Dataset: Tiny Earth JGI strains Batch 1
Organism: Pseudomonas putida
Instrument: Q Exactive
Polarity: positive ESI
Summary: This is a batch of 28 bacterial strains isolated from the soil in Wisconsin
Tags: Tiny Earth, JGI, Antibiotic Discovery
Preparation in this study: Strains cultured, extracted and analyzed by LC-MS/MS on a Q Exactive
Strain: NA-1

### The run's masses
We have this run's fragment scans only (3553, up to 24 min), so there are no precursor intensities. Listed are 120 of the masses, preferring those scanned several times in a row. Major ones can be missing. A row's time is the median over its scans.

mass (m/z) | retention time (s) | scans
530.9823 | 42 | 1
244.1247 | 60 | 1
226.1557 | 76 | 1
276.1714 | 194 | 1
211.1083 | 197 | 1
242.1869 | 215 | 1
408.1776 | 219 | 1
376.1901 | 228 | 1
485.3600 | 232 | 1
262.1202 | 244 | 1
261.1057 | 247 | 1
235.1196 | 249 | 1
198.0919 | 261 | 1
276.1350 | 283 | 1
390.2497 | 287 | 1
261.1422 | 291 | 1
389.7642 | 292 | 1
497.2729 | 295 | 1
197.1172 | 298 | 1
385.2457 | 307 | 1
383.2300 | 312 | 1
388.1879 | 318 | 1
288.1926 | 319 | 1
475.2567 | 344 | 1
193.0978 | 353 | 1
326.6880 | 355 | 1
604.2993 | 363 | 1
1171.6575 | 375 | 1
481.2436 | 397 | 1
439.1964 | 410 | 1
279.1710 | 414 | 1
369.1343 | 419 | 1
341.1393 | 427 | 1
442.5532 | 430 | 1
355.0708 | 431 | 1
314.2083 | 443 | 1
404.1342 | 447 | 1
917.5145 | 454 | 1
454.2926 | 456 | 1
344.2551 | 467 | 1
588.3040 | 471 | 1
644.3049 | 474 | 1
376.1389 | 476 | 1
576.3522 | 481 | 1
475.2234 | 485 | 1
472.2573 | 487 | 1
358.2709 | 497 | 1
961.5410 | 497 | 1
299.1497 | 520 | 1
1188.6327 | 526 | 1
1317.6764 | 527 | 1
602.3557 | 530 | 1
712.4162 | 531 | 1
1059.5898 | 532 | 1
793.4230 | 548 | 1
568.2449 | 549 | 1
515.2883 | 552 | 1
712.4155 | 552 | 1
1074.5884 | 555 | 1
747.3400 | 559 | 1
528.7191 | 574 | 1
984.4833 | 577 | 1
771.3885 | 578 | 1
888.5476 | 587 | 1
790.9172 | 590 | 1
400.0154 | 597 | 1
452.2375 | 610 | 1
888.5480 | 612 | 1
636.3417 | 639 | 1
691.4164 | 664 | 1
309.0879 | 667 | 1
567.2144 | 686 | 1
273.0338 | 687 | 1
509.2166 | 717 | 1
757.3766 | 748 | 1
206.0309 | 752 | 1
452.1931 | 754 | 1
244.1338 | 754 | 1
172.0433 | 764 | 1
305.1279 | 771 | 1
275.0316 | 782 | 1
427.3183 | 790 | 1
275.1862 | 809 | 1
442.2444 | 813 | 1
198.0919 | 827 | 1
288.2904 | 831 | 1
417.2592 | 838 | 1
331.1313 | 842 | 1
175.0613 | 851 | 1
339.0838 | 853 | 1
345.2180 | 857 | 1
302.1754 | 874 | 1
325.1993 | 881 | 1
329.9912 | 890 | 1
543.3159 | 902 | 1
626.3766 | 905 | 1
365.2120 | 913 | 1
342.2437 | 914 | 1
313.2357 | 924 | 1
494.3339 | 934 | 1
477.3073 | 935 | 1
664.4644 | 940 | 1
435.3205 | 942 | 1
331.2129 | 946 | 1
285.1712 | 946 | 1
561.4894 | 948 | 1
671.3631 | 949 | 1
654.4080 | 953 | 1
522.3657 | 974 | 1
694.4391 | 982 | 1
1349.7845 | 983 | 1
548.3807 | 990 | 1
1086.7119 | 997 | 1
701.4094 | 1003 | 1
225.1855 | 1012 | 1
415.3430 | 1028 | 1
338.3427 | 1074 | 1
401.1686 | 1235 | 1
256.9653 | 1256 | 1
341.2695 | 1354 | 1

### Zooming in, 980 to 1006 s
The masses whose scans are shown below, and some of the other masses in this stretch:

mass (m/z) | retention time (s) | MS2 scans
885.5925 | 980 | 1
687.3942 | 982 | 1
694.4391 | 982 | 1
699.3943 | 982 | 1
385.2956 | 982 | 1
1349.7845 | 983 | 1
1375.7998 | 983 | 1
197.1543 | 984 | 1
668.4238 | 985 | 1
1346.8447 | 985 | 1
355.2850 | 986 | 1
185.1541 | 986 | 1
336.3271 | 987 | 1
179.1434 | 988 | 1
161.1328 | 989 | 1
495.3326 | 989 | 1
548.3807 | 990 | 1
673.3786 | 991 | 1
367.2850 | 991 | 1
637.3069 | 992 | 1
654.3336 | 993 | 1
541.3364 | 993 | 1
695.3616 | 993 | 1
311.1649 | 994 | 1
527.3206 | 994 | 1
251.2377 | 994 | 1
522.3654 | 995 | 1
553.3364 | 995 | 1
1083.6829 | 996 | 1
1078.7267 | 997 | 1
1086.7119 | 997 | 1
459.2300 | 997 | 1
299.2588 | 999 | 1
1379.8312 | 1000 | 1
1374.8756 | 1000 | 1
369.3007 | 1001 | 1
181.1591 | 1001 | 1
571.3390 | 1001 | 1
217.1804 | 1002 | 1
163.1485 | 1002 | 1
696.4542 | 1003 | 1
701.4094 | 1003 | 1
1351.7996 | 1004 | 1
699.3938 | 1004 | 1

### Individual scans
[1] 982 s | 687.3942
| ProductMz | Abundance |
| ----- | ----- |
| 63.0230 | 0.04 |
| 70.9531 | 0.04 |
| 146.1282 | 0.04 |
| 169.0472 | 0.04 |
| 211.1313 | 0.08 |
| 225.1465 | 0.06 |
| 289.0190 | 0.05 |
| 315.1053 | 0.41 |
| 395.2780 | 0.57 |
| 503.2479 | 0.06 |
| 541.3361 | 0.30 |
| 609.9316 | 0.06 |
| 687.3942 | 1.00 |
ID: C33H60NaO13+; most likely C33H60O13 as [M+Na]+. No structure assigned.
Candidates for C33H60O13 [M+Na]+, with the chance of each:
CCCCCCCCC(CC(=O)O)OC(=O)CC(CCCCCCC)OC1OC(C)C(O)C(O)C1OC1OC(C)C(O)C(O)C1O (in silico) 0.08
CCCCCCCC(CC(=O)OC)OC(=O)CC(CCCCCCC)OC1OC(C)C(O)C(O)C1OC1OC(C)C(O)C(O)C1O (in silico) 0.03
something else 0.89
Annotated peaks:
687.3942 = precursor
541.3361 = C27H50NaO9+
503.2479 = C22H40NaO11+
395.2780 = C21H40NaO5+
225.1465 = C11H22NaO3+
211.1313 = C10H20NaO3+
169.0472 = C6H10NaO4+
63.0230 = C5H3+

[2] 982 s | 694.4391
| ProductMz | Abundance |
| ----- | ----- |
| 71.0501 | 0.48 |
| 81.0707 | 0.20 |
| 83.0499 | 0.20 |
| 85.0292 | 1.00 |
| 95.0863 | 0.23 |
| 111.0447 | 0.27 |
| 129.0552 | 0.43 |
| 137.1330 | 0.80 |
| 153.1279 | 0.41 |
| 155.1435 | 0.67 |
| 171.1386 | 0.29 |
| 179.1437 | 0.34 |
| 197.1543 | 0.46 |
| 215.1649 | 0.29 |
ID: [M+NH4]+ of C34H60O13; a weak lead is CCCCCCC=CCC(CC(=O)O)OC(=O)CC(CCCCCCC)OC1OC(C)C(O)C(O)C1OC1OC(C)C(O)C(O)C1O or something close to it. Likely class: Fatty Acyls.
Candidates for C34H60O13 [M+NH4]+, with the chance of each:
CCCCCCC=CCC(CC(=O)O)OC(=O)CC(CCCCCCC)OC1OC(C)C(O)C(O)C1OC1OC(C)C(O)C(O)C1O 0.17
CCCCCC=CCCC(CC(=O)OC(CCCCCCC)CC(=O)O)OC1OC(C)C(O)C(O)C1OC1OC(C)C(O)C(O)C1O 0.03
something else 0.80
Annotated peaks:
215.1649 = C12H23O3+
197.1543 = C12H21O2+
179.1437 = C12H19O+
171.1386 = C10H19O2+
155.1435 = C10H19O+
153.1279 = C10H17O+
137.1330 = C10H17+
129.0552 = C6H9O3+
111.0447 = C6H7O2+
95.0863 = C7H11+
85.0292 = C4H5O2+
83.0499 = C5H7O+
81.0707 = C6H9+
71.0501 = C4H7O+

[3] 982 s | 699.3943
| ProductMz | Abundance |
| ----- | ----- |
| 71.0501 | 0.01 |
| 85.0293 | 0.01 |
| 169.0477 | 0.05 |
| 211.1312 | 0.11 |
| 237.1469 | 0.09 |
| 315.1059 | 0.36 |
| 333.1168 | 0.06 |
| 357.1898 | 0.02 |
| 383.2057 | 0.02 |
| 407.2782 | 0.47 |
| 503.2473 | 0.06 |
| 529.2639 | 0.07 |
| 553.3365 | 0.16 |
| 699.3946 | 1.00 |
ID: C34H60NaO13+; most likely C34H60O13 as [M+Na]+. No structure assigned. Likely class: Fatty Acyls.
Candidates for C34H60O13 [M+Na]+, with the chance of each:
CCCCCCCC=CC(CC(=O)O)OC(=O)CC(CCCCCCC)OC1OC(C)C(O)C(O)C1OC1OC(C)C(O)C(O)C1O (in silico) 0.12
something else 0.88
Annotated peaks:
699.3946 = precursor
553.3365 = C28H50NaO9+
529.2639 = C24H42NaO11+
503.2473 = C22H40NaO11+
407.2782 = C22H40NaO5+
357.1898 = C16H30NaO7+
333.1168 = C12H22NaO9+
315.1059 = C12H20NaO8+
237.1469 = C12H22NaO3+
211.1312 = C10H20NaO3+
169.0477 = C6H10NaO4+

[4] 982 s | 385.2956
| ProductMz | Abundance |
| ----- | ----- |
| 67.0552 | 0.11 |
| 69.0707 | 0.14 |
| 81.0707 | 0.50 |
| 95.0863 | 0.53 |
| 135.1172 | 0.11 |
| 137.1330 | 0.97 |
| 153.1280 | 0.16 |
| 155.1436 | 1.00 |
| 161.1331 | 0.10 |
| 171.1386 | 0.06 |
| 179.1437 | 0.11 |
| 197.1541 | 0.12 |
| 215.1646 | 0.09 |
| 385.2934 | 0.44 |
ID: Best ion formula, uncertain: C22H41O5+.
Annotated peaks:
385.2934 = precursor
215.1646 = C12H23O3+
197.1541 = C12H21O2+
179.1437 = C12H19O+
171.1386 = C10H19O2+
161.1331 = C12H17+
155.1436 = C10H19O+
153.1280 = C10H17O+
137.1330 = C10H17+
135.1172 = C10H15+
95.0863 = C7H11+
81.0707 = C6H9+
69.0707 = C5H9+
67.0552 = C5H7+

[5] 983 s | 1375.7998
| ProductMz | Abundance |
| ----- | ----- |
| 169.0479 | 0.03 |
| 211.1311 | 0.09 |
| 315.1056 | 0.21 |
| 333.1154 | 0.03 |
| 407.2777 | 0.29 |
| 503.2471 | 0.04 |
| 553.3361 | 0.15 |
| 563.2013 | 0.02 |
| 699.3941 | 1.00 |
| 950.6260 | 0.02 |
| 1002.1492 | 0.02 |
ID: Elutes with scan 2, and together they fit one molecule, C34H60O13, as [M+NH4]+ there and [2M+Na]+ here. The ion is then C68H120NaO26+.

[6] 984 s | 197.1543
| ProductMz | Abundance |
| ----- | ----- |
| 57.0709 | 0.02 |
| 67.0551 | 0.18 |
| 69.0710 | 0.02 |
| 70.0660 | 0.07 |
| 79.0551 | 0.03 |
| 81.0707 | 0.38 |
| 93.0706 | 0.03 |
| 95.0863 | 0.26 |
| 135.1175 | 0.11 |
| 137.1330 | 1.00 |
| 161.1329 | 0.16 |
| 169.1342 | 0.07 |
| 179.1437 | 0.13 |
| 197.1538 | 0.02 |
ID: Ion formula C12H21O2+; adduct and structure open.
Annotated peaks:
197.1538 = precursor
179.1437 = C12H19O+ loss of H2O
161.1329 = C12H17+ loss of 2 H2O
137.1330 = C10H17+ loss of C2H4O2
135.1175 = C10H15+ loss of C2H6O2
95.0863 = C7H11+
81.0707 = C6H9+
67.0551 = C5H7+

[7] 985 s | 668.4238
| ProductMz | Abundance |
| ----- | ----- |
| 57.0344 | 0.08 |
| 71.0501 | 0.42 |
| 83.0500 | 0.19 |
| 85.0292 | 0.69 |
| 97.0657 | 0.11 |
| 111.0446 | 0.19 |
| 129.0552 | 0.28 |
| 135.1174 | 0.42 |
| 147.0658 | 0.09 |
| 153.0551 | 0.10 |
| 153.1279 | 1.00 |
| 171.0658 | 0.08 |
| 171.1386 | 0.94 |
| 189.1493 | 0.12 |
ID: C32H62NO13+; most likely C32H58O13 as [M+NH4]+. No structure assigned.
Candidates for C32H58O13 [M+NH4]+, with the chance of each:
Rha-Rha-C10-C10, CCCCCCCC(CC(=O)O)OC(=O)CC(CCCCCCC)OC1OC(C)C(O)C(O)C1OC1OC(C)C(O)C(O)C1O 0.17
CCCCCCCC(CC(=O)O)OC(=O)CC(CCCCCCC)OC1OC(C)C(O)C(OC2OC(C)C(O)C(O)C2O)C1O 0.06
something else 0.77
Annotated peaks:
189.1493 = C10H21O3+
171.1386 = C10H19O2+
171.0658 = C8H11O4+
153.1279 = C10H17O+
153.0551 = C8H9O3+
147.0658 = C6H11O4+
135.1174 = C10H15+
129.0552 = C6H9O3+
111.0446 = C6H7O2+
97.0657 = C6H9O+
85.0292 = C4H5O2+
83.0500 = C5H7O+
71.0501 = C4H7O+
57.0344 = C3H5O+

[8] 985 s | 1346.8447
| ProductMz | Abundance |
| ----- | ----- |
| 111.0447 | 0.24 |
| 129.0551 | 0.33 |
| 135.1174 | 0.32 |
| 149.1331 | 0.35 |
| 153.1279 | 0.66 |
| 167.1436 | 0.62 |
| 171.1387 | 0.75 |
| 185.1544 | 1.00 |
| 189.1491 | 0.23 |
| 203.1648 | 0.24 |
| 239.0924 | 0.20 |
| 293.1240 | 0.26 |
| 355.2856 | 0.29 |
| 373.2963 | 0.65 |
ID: C66H124NO26+; most likely C33H60O13 as [2M+NH4]+. No structure assigned. This ion alone may not settle the call.
Annotated peaks:
373.2963 = C21H41O5+
355.2856 = C21H39O4+
293.1240 = C12H21O8+
239.0924 = C12H15O5+
203.1648 = C11H23O3+
189.1491 = C10H21O3+
185.1544 = C11H21O2+
171.1387 = C10H19O2+
167.1436 = C11H19O+
153.1279 = C10H17O+
149.1331 = C11H17+
135.1174 = C10H15+
129.0551 = C6H9O3+
111.0447 = C6H7O2+

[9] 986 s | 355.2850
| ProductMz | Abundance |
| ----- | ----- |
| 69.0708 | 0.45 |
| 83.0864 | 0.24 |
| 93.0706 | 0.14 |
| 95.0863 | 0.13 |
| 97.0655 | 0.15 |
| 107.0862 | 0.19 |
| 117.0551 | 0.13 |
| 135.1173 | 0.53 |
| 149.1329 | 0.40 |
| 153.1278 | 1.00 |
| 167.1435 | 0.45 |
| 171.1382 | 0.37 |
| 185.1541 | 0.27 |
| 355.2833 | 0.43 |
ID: C21H39O4+; most likely C21H38O4 as [M+H]+. No structure assigned. Likely class: Fatty Acyls.
Annotated peaks:
355.2833 = precursor
185.1541 = C11H21O2+
171.1382 = C10H19O2+
167.1435 = C11H19O+
153.1278 = C10H17O+
149.1329 = C11H17+
135.1173 = C10H15+
117.0551 = C5H9O3+
107.0862 = C8H11+
97.0655 = C6H9O+
95.0863 = C7H11+
93.0706 = C7H9+
83.0864 = C6H11+
69.0708 = C5H9+

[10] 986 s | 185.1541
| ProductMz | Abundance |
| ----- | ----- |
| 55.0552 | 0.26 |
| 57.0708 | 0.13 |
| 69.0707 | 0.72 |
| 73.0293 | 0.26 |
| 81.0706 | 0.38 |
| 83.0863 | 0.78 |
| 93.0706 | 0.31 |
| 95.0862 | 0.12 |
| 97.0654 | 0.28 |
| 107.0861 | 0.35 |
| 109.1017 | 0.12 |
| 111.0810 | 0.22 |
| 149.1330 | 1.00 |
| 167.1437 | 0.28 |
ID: Ion formula C11H21O2+; adduct and structure open.
Annotated peaks:
167.1437 = C11H19O+ loss of H2O
149.1330 = C11H17+ loss of 2 H2O
111.0810 = C7H11O+ loss of C4H10O
109.1017 = C8H13+ loss of C3H8O2
107.0861 = C8H11+
97.0654 = C6H9O+ loss of C5H12O
95.0862 = C7H11+ loss of C4H10O2
93.0706 = C7H9+
83.0863 = C6H11+
81.0706 = C6H9+
73.0293 = C3H5O2+
69.0707 = C5H9+
57.0708 = C4H9+
55.0552 = C4H7+

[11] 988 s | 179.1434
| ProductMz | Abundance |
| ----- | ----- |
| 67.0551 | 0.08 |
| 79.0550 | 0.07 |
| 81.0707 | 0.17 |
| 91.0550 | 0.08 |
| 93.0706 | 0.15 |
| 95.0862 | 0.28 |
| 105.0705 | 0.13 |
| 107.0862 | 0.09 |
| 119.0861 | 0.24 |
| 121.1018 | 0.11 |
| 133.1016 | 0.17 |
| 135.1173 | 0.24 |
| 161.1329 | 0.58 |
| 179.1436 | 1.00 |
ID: Level 3: related to the [M+H-2H2O]+ ion of 12-Hydroxy lauric acid, O=C(O)CCCCCCCCCCCO, with -H2 (-2.0157 Da). That gives C12H19O+. Treat the relationship as a lead only.
Annotated peaks:
179.1436 = precursor
161.1329 = C12H17+ loss of H2O
135.1173 = C10H15+ loss of C2H4O
133.1016 = C10H13+ loss of C2H6O
121.1018 = C9H13+ loss of C3H6O
119.0861 = C9H11+ loss of C3H8O
107.0862 = C8H11+ loss of C4H8O
105.0705 = C8H9+ loss of C4H10O
95.0862 = C7H11+ loss of C5H8O
93.0706 = C7H9+ loss of C5H10O
91.0550 = C7H7+ loss of C5H12O
81.0707 = C6H9+ loss of C6H10O
79.0550 = C6H7+
67.0551 = C5H7+

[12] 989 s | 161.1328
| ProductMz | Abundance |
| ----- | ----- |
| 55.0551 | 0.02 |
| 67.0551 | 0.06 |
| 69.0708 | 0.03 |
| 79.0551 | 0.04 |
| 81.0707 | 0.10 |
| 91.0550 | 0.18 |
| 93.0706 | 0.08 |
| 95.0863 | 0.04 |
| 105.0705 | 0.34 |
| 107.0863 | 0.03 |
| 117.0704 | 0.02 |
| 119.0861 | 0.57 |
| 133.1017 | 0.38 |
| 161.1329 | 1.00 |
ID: Ion formula C12H17+; adduct and structure open.
Annotated peaks:
161.1329 = precursor
133.1017 = C10H13+ loss of C2H4
119.0861 = C9H11+ loss of C3H6
107.0863 = C8H11+ loss of C4H6
105.0705 = C8H9+ loss of C4H8
95.0863 = C7H11+ loss of C5H6
93.0706 = C7H9+ loss of C5H8
91.0550 = C7H7+ loss of C5H10
81.0707 = C6H9+ loss of C6H8
79.0551 = C6H7+ loss of C6H10
69.0708 = C5H9+ loss of C7H8
67.0551 = C5H7+ loss of C7H10
55.0551 = C4H7+

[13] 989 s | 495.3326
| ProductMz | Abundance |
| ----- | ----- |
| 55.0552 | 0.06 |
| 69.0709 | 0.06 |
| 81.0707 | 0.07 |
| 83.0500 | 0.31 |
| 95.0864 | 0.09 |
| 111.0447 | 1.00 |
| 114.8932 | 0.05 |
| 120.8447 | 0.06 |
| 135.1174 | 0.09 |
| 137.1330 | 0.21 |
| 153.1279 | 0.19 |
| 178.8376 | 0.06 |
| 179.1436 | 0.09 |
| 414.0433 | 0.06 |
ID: Best ion formula, uncertain: C28H47O7+.
Candidates for C28H46O7 [M+H]+, with the chance of each:
CCC(C)C(=O)OC1C(O)C(C)OC(OC2(C)CCC3C(C4C(C)CCC42)C3(C)C)C1OC(C)=O 0.13
something else 0.87
Annotated peaks:
179.1436 = C12H19O+
153.1279 = C10H17O+
137.1330 = C10H17+
135.1174 = C10H15+
111.0447 = C6H7O2+
95.0864 = C7H11+
83.0500 = C5H7O+
81.0707 = C6H9+
69.0709 = C5H9+
55.0552 = C4H7+

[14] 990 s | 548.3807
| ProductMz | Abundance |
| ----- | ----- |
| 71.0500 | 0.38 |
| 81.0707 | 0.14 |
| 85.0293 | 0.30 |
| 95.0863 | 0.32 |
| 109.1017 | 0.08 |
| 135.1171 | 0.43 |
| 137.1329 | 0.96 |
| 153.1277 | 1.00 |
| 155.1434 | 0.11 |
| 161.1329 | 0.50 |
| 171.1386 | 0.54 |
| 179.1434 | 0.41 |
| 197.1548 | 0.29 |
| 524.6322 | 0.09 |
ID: C28H54NO9+; most likely C28H50O9 as [M+NH4]+. No structure assigned. Likely class: Fatty Acyls.
Candidates for C28H50O9 [M+NH4]+, with the chance of each:
CCCCCCC=CCC(CC(=O)OC(CCCCCCC)CC(=O)O)OC1OC(C)C(O)C(O)C1O 0.29
CCCCCCC=CCC(CC(=O)O)OC(=O)CC(CCCCCCC)OC1OC(C)C(O)C(O)C1O (in silico) 0.04
something else 0.67
Annotated peaks:
197.1548 = C12H21O2+
179.1434 = C12H19O+
171.1386 = C10H19O2+
161.1329 = C12H17+
155.1434 = C10H19O+
153.1277 = C10H17O+
137.1329 = C10H17+
135.1171 = C10H15+
109.1017 = C8H13+
95.0863 = C7H11+
85.0293 = C4H5O2+
81.0707 = C6H9+
71.0500 = C4H7O+

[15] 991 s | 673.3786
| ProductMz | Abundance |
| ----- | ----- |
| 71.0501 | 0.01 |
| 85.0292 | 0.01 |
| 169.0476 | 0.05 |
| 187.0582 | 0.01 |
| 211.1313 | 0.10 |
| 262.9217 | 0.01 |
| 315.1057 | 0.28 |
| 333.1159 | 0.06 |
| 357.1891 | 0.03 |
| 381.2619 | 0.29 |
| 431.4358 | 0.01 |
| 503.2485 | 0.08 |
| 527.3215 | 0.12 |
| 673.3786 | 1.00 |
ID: [M+Na]+ of C32H58O13; a weak lead is Rha-Rha-C10-C10, CCCCCCCC(CC(=O)O)OC(=O)CC(CCCCCCC)OC1OC(C)C(O)C(O)C1OC1OC(C)C(O)C(O)C1O or something close to it. Likely class: Fatty Acyls.
Annotated peaks:
673.3786 = precursor
527.3215 = C26H48NaO9+
503.2485 = C22H40NaO11+
381.2619 = C20H38NaO5+
357.1891 = C16H30NaO7+
315.1057 = C12H20NaO8+
211.1313 = C10H20NaO3+
187.0582 = C6H12NaO5+
169.0476 = C6H10NaO4+
71.0501 = C4H7O+

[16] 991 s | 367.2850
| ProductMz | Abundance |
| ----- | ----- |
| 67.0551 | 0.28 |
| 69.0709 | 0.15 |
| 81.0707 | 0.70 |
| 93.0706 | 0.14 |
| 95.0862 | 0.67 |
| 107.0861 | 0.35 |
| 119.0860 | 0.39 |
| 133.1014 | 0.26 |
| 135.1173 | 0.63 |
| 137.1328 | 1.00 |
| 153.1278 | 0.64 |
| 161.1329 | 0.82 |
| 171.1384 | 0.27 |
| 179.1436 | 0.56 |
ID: Ion formula C22H39O4+; adduct and structure open. Likely class: Fatty Acyls.
Annotated peaks:
179.1436 = C12H19O+
171.1384 = C10H19O2+
161.1329 = C12H17+
153.1278 = C10H17O+
137.1328 = C10H17+
135.1173 = C10H15+
133.1014 = C10H13+
119.0860 = C9H11+
107.0861 = C8H11+
95.0862 = C7H11+
93.0706 = C7H9+
81.0707 = C6H9+
69.0709 = C5H9+
67.0551 = C5H7+

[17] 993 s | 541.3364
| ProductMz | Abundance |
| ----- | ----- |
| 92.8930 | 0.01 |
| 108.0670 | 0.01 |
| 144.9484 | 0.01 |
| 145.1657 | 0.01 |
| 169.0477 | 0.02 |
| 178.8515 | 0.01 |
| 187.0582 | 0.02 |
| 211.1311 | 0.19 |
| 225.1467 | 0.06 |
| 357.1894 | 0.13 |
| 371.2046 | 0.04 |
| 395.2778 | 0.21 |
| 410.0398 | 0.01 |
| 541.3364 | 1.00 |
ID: C27H50NaO9+; most likely C27H50O9 as [M+Na]+. No structure assigned. Likely class: Fatty Acyls.
Candidates for C27H50O9 [M+Na]+, with the chance of each:
CCCCCCCCC(CC(=O)OC(CCCCCCC)CC(=O)O)OC1OC(C)C(O)C(O)C1O 0.07
CCCCCCCCC(CC(=O)O)OC(=O)CC(CCCCCCC)OC1OC(C)C(O)C(O)C1O (in silico) 0.06
something else 0.87
Annotated peaks:
541.3364 = precursor
395.2778 = C21H40NaO5+
371.2046 = C17H32NaO7+
357.1894 = C16H30NaO7+
225.1467 = C11H22NaO3+
211.1311 = C10H20NaO3+
187.0582 = C6H12NaO5+
169.0477 = C6H10NaO4+

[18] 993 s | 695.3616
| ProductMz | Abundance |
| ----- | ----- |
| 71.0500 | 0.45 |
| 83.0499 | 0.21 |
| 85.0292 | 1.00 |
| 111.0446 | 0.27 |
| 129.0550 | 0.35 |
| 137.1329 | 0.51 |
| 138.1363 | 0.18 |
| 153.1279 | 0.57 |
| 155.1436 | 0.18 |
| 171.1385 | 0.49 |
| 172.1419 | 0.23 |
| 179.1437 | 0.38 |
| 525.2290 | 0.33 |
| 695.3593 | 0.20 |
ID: Best ion formula, uncertain: C35H57N2O8P2+. This ion alone may not settle the call.
Annotated peaks:
695.3593 = precursor
525.2290 = C25H39N2O6P2+
179.1437 = C12H19O+
171.1385 = C10H19O2+
155.1436 = C10H19O+
153.1279 = C10H17O+
137.1329 = C10H17+
129.0550 = C6H9O3+
111.0446 = C6H7O2+
85.0292 = C4H5O2+
83.0499 = C5H7O+
71.0500 = C4H7O+

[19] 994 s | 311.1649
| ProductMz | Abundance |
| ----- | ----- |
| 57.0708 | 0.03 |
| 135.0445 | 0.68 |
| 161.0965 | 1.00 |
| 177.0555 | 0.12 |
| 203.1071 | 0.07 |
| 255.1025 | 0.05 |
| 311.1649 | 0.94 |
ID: [M+H]+ of Avobenzone (C20H22O3); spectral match. COc1ccc(C(=O)CC(=O)c2ccc(C(C)(C)C)cc2)cc1. Compound class: Phenylpropanoids and polyketides / Linear 1,3-diarylpropanoids.
Annotated peaks:
311.1649 = precursor
255.1025 = C16H15O3+ loss of C4H8
203.1071 = C13H15O2+
177.0555 = C10H9O3+
161.0965 = C11H13O+
135.0445 = C8H7O2+ methylenedioxybenzyl or methoxybenzoyl

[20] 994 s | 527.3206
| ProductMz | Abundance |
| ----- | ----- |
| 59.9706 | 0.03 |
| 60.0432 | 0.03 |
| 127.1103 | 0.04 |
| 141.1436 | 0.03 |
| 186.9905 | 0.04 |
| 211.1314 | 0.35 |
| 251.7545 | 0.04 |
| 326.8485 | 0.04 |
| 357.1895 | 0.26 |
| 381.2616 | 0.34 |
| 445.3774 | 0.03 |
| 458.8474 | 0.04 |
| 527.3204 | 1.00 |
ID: Ranked ion formulas (unconfirmed): C26H48NaO9+, score 0.16. Losses from the precursor: C6H10O4 to 381.2616.

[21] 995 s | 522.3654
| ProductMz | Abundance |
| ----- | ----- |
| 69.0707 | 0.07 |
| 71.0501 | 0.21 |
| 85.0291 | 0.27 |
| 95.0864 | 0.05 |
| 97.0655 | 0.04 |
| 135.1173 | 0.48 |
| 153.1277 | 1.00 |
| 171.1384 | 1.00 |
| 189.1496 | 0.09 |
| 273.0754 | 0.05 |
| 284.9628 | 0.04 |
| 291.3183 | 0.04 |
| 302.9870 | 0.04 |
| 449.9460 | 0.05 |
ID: C26H52NO9+; most likely C26H48O9 as [M+NH4]+. No structure assigned. Likely class: Fatty Acyls.
Annotated peaks:
189.1496 = C10H21O3+
171.1384 = C10H19O2+
153.1277 = C10H17O+
135.1173 = C10H15+
97.0655 = C6H9O+
95.0864 = C7H11+
85.0291 = C4H5O2+
71.0501 = C4H7O+
69.0707 = C5H9+

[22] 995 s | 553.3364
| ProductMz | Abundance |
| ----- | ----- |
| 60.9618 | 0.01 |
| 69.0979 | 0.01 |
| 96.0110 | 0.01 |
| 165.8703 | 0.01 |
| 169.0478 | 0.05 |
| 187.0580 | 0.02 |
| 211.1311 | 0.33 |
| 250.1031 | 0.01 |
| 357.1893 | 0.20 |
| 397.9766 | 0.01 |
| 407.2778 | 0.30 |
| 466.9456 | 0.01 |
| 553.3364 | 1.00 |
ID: C28H50NaO9+; most likely C28H50O9 as [M+Na]+. No structure assigned. Likely class: Fatty Acyls.
Candidates for C28H50O9 [M+Na]+, with the chance of each:
CCCCCCC=CCC(CC(=O)OC(CCCCCCC)CC(=O)O)OC1OC(C)C(O)C(O)C1O 0.12
CCCCCCCC=CC(CC(=O)O)OC(=O)CC(CCCCCCC)OC1OC(C)C(O)C(O)C1O (in silico) 0.11
something else 0.77
Annotated peaks:
553.3364 = precursor
407.2778 = C22H40NaO5+
357.1893 = C16H30NaO7+
211.1311 = C10H20NaO3+
187.0580 = C6H12NaO5+
169.0478 = C6H10NaO4+

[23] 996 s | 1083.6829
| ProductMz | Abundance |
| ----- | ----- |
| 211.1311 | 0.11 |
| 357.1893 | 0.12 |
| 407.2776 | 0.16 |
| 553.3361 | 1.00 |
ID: Ion formula C56H100NaO18+; adduct and structure open. This ion alone may not settle the call. Much of the strong signal is not assigned to this ion.

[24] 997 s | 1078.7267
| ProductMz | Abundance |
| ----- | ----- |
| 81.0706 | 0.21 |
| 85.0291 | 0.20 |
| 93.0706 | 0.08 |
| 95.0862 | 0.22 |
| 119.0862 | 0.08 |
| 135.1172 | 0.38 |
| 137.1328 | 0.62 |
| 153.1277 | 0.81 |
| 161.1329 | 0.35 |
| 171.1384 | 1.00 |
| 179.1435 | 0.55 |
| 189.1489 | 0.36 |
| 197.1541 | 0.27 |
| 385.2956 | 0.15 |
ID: C56H104NO18+; most likely C28H50O9 as [2M+NH4]+. No structure assigned. Likely class: Fatty Acyls. This ion alone may not settle the call.
Annotated peaks:
385.2956 = C22H41O5+
197.1541 = C12H21O2+
189.1489 = C10H21O3+
179.1435 = C12H19O+
171.1384 = C10H19O2+
161.1329 = C12H17+
153.1277 = C10H17O+
137.1328 = C10H17+
135.1172 = C10H15+
119.0862 = C9H11+
95.0862 = C7H11+
93.0706 = C7H9+
85.0291 = C4H5O2+
81.0706 = C6H9+

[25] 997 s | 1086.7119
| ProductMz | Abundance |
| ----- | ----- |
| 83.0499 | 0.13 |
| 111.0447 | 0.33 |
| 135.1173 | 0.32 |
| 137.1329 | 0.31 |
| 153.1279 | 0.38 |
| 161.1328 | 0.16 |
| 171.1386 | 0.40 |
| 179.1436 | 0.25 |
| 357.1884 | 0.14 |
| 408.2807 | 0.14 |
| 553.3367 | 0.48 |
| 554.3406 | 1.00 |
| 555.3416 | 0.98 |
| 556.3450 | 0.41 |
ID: Low-mass fragments fit 171.1386 C10H19O2+, 161.1328 C12H17+, 153.1279 C10H17O+, 137.1329 C10H17+, 135.1173 C10H15+, 111.0447 C6H7O2+, 83.0499 C5H7O+.

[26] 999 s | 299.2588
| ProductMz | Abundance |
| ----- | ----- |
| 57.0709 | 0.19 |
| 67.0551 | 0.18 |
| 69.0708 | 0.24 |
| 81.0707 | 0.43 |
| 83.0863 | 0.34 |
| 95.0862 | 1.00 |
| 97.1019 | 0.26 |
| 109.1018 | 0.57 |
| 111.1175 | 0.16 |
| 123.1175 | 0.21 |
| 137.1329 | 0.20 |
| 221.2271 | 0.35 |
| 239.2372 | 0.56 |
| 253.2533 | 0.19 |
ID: Ion formula C18H35O3+; adduct and structure open.
Annotated peaks:
253.2533 = C17H33O+ loss of CH2O2
239.2372 = C16H31O+ loss of C2H4O2
221.2271 = C16H29+ loss of C2H6O3
137.1329 = C10H17+
123.1175 = C9H15+
111.1175 = C8H15+
109.1018 = C8H13+
97.1019 = C7H13+
95.0862 = C7H11+
83.0863 = C6H11+
81.0707 = C6H9+
69.0708 = C5H9+
67.0551 = C5H7+
57.0709 = C4H9+

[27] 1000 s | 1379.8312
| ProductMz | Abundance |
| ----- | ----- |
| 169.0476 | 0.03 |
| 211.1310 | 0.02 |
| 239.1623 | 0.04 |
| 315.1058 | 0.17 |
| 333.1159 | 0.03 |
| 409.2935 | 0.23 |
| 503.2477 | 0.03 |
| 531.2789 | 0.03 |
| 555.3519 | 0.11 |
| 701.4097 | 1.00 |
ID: Ion formula C68H124NaO26+; adduct and structure open. This ion alone may not settle the call. Much of the strong signal is not assigned to this ion.

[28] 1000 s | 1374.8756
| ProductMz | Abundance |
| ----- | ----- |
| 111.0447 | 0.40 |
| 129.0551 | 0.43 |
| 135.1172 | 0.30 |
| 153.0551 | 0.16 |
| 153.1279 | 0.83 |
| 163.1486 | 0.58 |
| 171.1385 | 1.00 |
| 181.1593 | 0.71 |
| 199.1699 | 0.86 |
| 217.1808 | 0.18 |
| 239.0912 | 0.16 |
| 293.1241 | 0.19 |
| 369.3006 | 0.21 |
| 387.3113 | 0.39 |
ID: [2M+NH4]+ of C34H62O13; a weak lead is CCCCCCCCCC(CC(=O)OC(CCCCCCC)CC(=O)O)OC1OC(C)C(O)C(O)C1OC1OC(C)C(O)C(O)C1O or something close to it. This ion alone may not settle the call.
Annotated peaks:
387.3113 = C22H43O5+
369.3006 = C22H41O4+
293.1241 = C12H21O8+
217.1808 = C12H25O3+
199.1699 = C12H23O2+
181.1593 = C12H21O+
171.1385 = C10H19O2+
163.1486 = C12H19+
153.1279 = C10H17O+
153.0551 = C8H9O3+
135.1172 = C10H15+
129.0551 = C6H9O3+
111.0447 = C6H7O2+

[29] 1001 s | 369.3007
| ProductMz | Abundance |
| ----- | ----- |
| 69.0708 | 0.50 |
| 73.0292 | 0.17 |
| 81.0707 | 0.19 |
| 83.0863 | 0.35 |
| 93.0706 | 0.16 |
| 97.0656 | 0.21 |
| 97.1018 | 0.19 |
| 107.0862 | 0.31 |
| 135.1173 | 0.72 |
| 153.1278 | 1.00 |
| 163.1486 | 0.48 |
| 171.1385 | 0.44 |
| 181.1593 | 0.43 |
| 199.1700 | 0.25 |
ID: Ion formula C22H41O4+; adduct and structure open.
Annotated peaks:
199.1700 = C12H23O2+
181.1593 = C12H21O+
171.1385 = C10H19O2+
163.1486 = C12H19+
153.1278 = C10H17O+
135.1173 = C10H15+
107.0862 = C8H11+
97.1018 = C7H13+
97.0656 = C6H9O+
93.0706 = C7H9+
83.0863 = C6H11+
81.0707 = C6H9+
73.0292 = C3H5O2+
69.0708 = C5H9+

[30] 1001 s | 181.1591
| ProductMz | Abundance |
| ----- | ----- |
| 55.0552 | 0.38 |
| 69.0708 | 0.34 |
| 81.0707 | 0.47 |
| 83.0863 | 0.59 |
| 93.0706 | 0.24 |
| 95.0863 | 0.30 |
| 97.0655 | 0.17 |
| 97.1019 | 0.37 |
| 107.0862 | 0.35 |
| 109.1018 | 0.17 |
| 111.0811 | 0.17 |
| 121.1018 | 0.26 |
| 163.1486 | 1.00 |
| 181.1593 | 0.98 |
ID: Ion formula C12H21O+; adduct and structure open.
Annotated peaks:
181.1593 = precursor
163.1486 = C12H19+ loss of H2O
121.1018 = C9H13+ loss of C3H8O
111.0811 = C7H11O+ loss of C5H10
109.1018 = C8H13+ loss of C4H8O
107.0862 = C8H11+ loss of C4H10O
97.1019 = C7H13+ loss of C5H8O
97.0655 = C6H9O+ loss of C6H12
95.0863 = C7H11+ loss of C5H10O
93.0706 = C7H9+ loss of C5H12O
83.0863 = C6H11+ loss of C6H10O
81.0707 = C6H9+
69.0708 = C5H9+
55.0552 = C4H7+

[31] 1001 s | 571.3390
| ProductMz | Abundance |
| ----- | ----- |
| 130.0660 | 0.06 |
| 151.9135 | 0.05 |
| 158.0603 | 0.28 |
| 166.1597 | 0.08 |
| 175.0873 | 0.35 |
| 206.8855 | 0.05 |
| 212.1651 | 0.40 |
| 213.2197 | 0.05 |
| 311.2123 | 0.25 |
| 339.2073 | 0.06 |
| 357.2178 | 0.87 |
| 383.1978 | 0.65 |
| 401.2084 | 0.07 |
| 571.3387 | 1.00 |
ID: Ranked ion formulas (unconfirmed): C32H47N2O7+, score 0.28. Low-mass fragments fit 166.1597 C11H20N+, 158.0603 C10H8NO+, 130.0660 C9H8N+.

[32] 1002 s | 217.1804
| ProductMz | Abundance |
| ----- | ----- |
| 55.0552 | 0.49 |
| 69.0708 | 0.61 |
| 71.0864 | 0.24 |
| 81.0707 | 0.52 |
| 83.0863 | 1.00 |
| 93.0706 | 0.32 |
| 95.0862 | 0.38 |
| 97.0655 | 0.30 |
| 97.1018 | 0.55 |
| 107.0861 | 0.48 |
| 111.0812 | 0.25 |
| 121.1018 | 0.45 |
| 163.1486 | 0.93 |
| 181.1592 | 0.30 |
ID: Ion formula C12H25O3+; adduct and structure open. Likely class: Fatty Acyls.
Annotated peaks:
181.1592 = C12H21O+ loss of 2 H2O
163.1486 = C12H19+ loss of 3 H2O
121.1018 = C9H13+
111.0812 = C7H11O+
107.0861 = C8H11+
97.1018 = C7H13+
97.0655 = C6H9O+
95.0862 = C7H11+
93.0706 = C7H9+
83.0863 = C6H11+
81.0707 = C6H9+
71.0864 = C5H11+
69.0708 = C5H9+
55.0552 = C4H7+

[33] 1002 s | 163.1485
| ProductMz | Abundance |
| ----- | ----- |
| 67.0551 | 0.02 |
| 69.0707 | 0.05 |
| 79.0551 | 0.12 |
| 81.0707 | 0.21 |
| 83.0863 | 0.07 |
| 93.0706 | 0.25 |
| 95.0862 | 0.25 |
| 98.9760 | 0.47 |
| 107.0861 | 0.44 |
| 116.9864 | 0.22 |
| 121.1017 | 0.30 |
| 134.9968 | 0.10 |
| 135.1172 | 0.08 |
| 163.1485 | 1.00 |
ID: Best ion formula, uncertain: C12H19+.
Annotated peaks:
163.1485 = precursor
135.1172 = C10H15+ loss of C2H4
121.1017 = C9H13+ loss of C3H6
107.0861 = C8H11+ loss of C4H8
95.0862 = C7H11+ loss of C5H8
93.0706 = C7H9+ loss of C5H10
83.0863 = C6H11+ loss of C6H8
81.0707 = C6H9+ loss of C6H10
79.0551 = C6H7+ loss of C6H12
69.0707 = C5H9+ loss of C7H10
67.0551 = C5H7+ loss of C7H12

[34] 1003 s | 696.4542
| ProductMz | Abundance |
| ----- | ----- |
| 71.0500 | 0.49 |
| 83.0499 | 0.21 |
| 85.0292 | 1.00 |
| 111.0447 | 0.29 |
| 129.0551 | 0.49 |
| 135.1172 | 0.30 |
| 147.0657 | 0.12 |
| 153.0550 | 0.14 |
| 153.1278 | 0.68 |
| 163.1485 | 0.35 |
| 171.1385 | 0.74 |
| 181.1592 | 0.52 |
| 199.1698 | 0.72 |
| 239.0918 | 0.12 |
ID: [M+NH4]+ of C34H62O13; a weak lead is CCCCCCCCCC(CC(=O)OC(CCCCCCC)CC(=O)O)OC1OC(C)C(O)C(O)C1OC1OC(C)C(O)C(O)C1O or something close to it. Likely class: Fatty Acyls.
Candidates for C34H62O13 [M+NH4]+, with the chance of each:
CCCCCCCCCC(CC(=O)OC(CCCCCCC)CC(=O)O)OC1OC(C)C(O)C(O)C1OC1OC(C)C(O)C(O)C1O 0.08
CCCCCCCCCC(CC(=O)O)OC(=O)CC(CCCCCCC)OC1OC(C)C(O)C(O)C1OC1OC(C)C(O)C(O)C1O 0.05
something else 0.87
Annotated peaks:
239.0918 = C12H15O5+
199.1698 = C12H23O2+
181.1592 = C12H21O+
171.1385 = C10H19O2+
163.1485 = C12H19+
153.1278 = C10H17O+
153.0550 = C8H9O3+
147.0657 = C6H11O4+
135.1172 = C10H15+
129.0551 = C6H9O3+
111.0447 = C6H7O2+
85.0292 = C4H5O2+
83.0499 = C5H7O+
71.0500 = C4H7O+

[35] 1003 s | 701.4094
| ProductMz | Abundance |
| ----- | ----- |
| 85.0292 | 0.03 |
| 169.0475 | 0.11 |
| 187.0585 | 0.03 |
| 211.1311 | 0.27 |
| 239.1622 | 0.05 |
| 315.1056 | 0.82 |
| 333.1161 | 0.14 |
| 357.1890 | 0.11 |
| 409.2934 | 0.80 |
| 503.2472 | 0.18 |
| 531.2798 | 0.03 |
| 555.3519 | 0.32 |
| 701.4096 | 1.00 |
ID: Elutes with scan 34, and the two masses fit one molecule, C34H62O13, as [M+NH4]+ there and [M+Na]+ here. Without that clue: [M+Na]+ of C34H62O13; a weak lead is CCCCCCCCCC(CC(=O)O)OC(=O)CC(CCCCCCC)OC1OC(C)C(O)C(O)C1OC1OC(C)C(O)C(O)C1O or something close to it. Likely class: Fatty Acyls.
Candidates for C34H62O13 [M+Na]+, with the chance of each:
CCCCCCCCCC(CC(=O)O)OC(=O)CC(CCCCCCC)OC1OC(C)C(O)C(O)C1OC1OC(C)C(O)C(O)C1O 0.38
something else 0.62
Annotated peaks:
701.4096 = precursor
555.3519 = C28H52NaO9+
503.2472 = C22H40NaO11+
409.2934 = C22H42NaO5+
357.1890 = C16H30NaO7+
333.1161 = C12H22NaO9+
315.1056 = C12H20NaO8+
239.1622 = C12H24NaO3+
211.1311 = C10H20NaO3+
169.0475 = C6H10NaO4+
85.0292 = C4H5O2+

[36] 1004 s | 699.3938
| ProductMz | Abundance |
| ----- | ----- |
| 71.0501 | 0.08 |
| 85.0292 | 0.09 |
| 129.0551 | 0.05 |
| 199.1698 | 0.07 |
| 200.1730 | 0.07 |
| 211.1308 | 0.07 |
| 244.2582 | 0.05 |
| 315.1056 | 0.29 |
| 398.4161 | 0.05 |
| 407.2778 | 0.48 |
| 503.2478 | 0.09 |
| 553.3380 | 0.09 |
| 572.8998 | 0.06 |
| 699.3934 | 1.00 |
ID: Ranked ion formulas (unconfirmed): C34H60NaO13+, score 0.09. Low-mass fragments fit 129.0551 C6H9O3+, 85.0292 C4H5O2+.

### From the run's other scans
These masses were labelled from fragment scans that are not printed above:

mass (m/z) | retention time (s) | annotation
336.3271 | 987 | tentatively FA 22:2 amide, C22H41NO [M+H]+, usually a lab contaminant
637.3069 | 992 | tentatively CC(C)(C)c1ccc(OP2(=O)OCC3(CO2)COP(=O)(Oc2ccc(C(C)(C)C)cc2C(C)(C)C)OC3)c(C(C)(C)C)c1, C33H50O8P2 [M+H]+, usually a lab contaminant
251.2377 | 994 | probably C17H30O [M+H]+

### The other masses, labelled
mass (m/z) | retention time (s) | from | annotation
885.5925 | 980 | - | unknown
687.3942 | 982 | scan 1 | probably C33H60O13 [M+Na]+
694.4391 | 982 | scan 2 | tentatively CCCCCCC=CCC(CC(=O)O)OC(=O)CC(CCCCCCC)OC1OC(C)C(O)C(O)C1OC1OC(C)C(O)C(O)C1O or an isomer, C34H60O13 [M+NH4]+
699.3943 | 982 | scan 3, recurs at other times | probably C34H60O13 [M+Na]+ (perhaps background, or a peak's tail)
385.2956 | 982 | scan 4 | tentatively C22H41O5+
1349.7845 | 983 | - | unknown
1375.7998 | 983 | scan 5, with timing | probably [2M+Na]+ of the molecule that gives 694.4391 (C34H60O13)
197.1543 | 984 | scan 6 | C12H21O2+
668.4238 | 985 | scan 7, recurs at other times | probably C32H58O13 [M+NH4]+ (perhaps background, or a peak's tail)
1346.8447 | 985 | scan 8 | probably C33H60O13 [2M+NH4]+
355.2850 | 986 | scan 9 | probably C21H38O4 [M+H]+
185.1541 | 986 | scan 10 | C11H21O2+
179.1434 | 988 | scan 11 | C12H19O+
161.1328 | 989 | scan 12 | C12H17+
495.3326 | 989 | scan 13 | tentatively C28H47O7+
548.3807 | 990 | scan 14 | probably C28H50O9 [M+NH4]+
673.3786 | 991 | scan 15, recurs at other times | tentatively Rha-Rha-C10-C10 or an isomer, C32H58O13 [M+Na]+ (perhaps background, or a peak's tail)
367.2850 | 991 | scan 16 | C22H39O4+
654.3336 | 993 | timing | probably [M+NH4]+ of the molecule that gives 637.3069 (C33H50O8P2), usually a lab contaminant
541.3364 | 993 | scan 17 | probably C27H50O9 [M+Na]+
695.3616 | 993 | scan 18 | tentatively C35H57N2O8P2+
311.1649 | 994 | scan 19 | putatively Avobenzone, C20H22O3 [M+H]+
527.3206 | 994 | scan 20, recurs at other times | unknown (perhaps background, or a peak's tail)
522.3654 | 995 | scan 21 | probably C26H48O9 [M+NH4]+
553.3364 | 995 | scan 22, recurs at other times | probably C28H50O9 [M+Na]+ (perhaps background, or a peak's tail)
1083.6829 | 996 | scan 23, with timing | probably [2M+Na]+ of the molecule that gives 1078.7267 (C28H50O9)
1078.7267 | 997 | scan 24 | probably C28H50O9 [2M+NH4]+
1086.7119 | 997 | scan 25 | unknown
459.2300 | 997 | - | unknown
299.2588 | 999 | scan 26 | C18H35O3+
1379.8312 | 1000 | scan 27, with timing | probably [2M+Na]+ of the molecule that gives 696.4542 (C34H62O13)
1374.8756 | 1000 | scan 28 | tentatively CCCCCCCCCC(CC(=O)OC(CCCCCCC)CC(=O)O)OC1OC(C)C(O)C(O)C1OC1OC(C)C(O)C(O)C1O or an isomer, C34H62O13 [2M+NH4]+
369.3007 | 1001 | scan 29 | C22H41O4+
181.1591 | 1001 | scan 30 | C12H21O+
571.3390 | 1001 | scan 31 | unknown
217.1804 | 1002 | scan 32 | C12H25O3+
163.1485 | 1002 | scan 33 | tentatively C12H19+
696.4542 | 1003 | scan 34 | tentatively CCCCCCCCCC(CC(=O)OC(CCCCCCC)CC(=O)O)OC1OC(C)C(O)C(O)C1OC1OC(C)C(O)C(O)C1O or an isomer, C34H62O13 [M+NH4]+
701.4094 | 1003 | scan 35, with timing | tentatively CCCCCCCCCC(CC(=O)O)OC(=O)CC(CCCCCCC)OC1OC(C)C(O)C(O)C1OC1OC(C)C(O)C(O)C1O or an isomer, C34H62O13 [M+Na]+, though it may just be [M+Na]+ of the molecule that gives 696.4542 (C34H62O13)
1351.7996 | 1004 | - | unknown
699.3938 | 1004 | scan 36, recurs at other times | unknown (perhaps background, or a peak's tail)

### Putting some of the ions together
- At 982 s, 2 masses probably come from one molecule, tentatively CCCCCCC=CCC(CC(=O)O)OC(=O)CC(CCCCCCC)OC1OC(C)C(O)C(O)C1OC1OC(C)C(O)C(O)C1O or an isomer (C34H60O13): 694.4391 [M+NH4]+ and 1375.7998 [2M+Na]+.
- At 992 s, 2 masses probably come from one molecule, tentatively CC(C)(C)c1ccc(OP2(=O)OCC3(CO2)COP(=O)(Oc2ccc(C(C)(C)C)cc2C(C)(C)C)OC3)c(C(C)(C)C)c1 (C33H50O8P2), usually a lab contaminant: 637.3069 [M+H]+ and 654.3336 [M+NH4]+.
- At 997 s, 2 masses probably come from one molecule, C28H50O9: 1078.7267 [2M+NH4]+ and 1083.6829 [2M+Na]+.
- At 1003 s, 2 masses probably come from one molecule, tentatively CCCCCCCCCC(CC(=O)OC(CCCCCCC)CC(=O)O)OC1OC(C)C(O)C(O)C1OC1OC(C)C(O)C(O)C1O or an isomer (C34H62O13): 696.4542 [M+NH4]+ and 1379.8312 [2M+Na]+.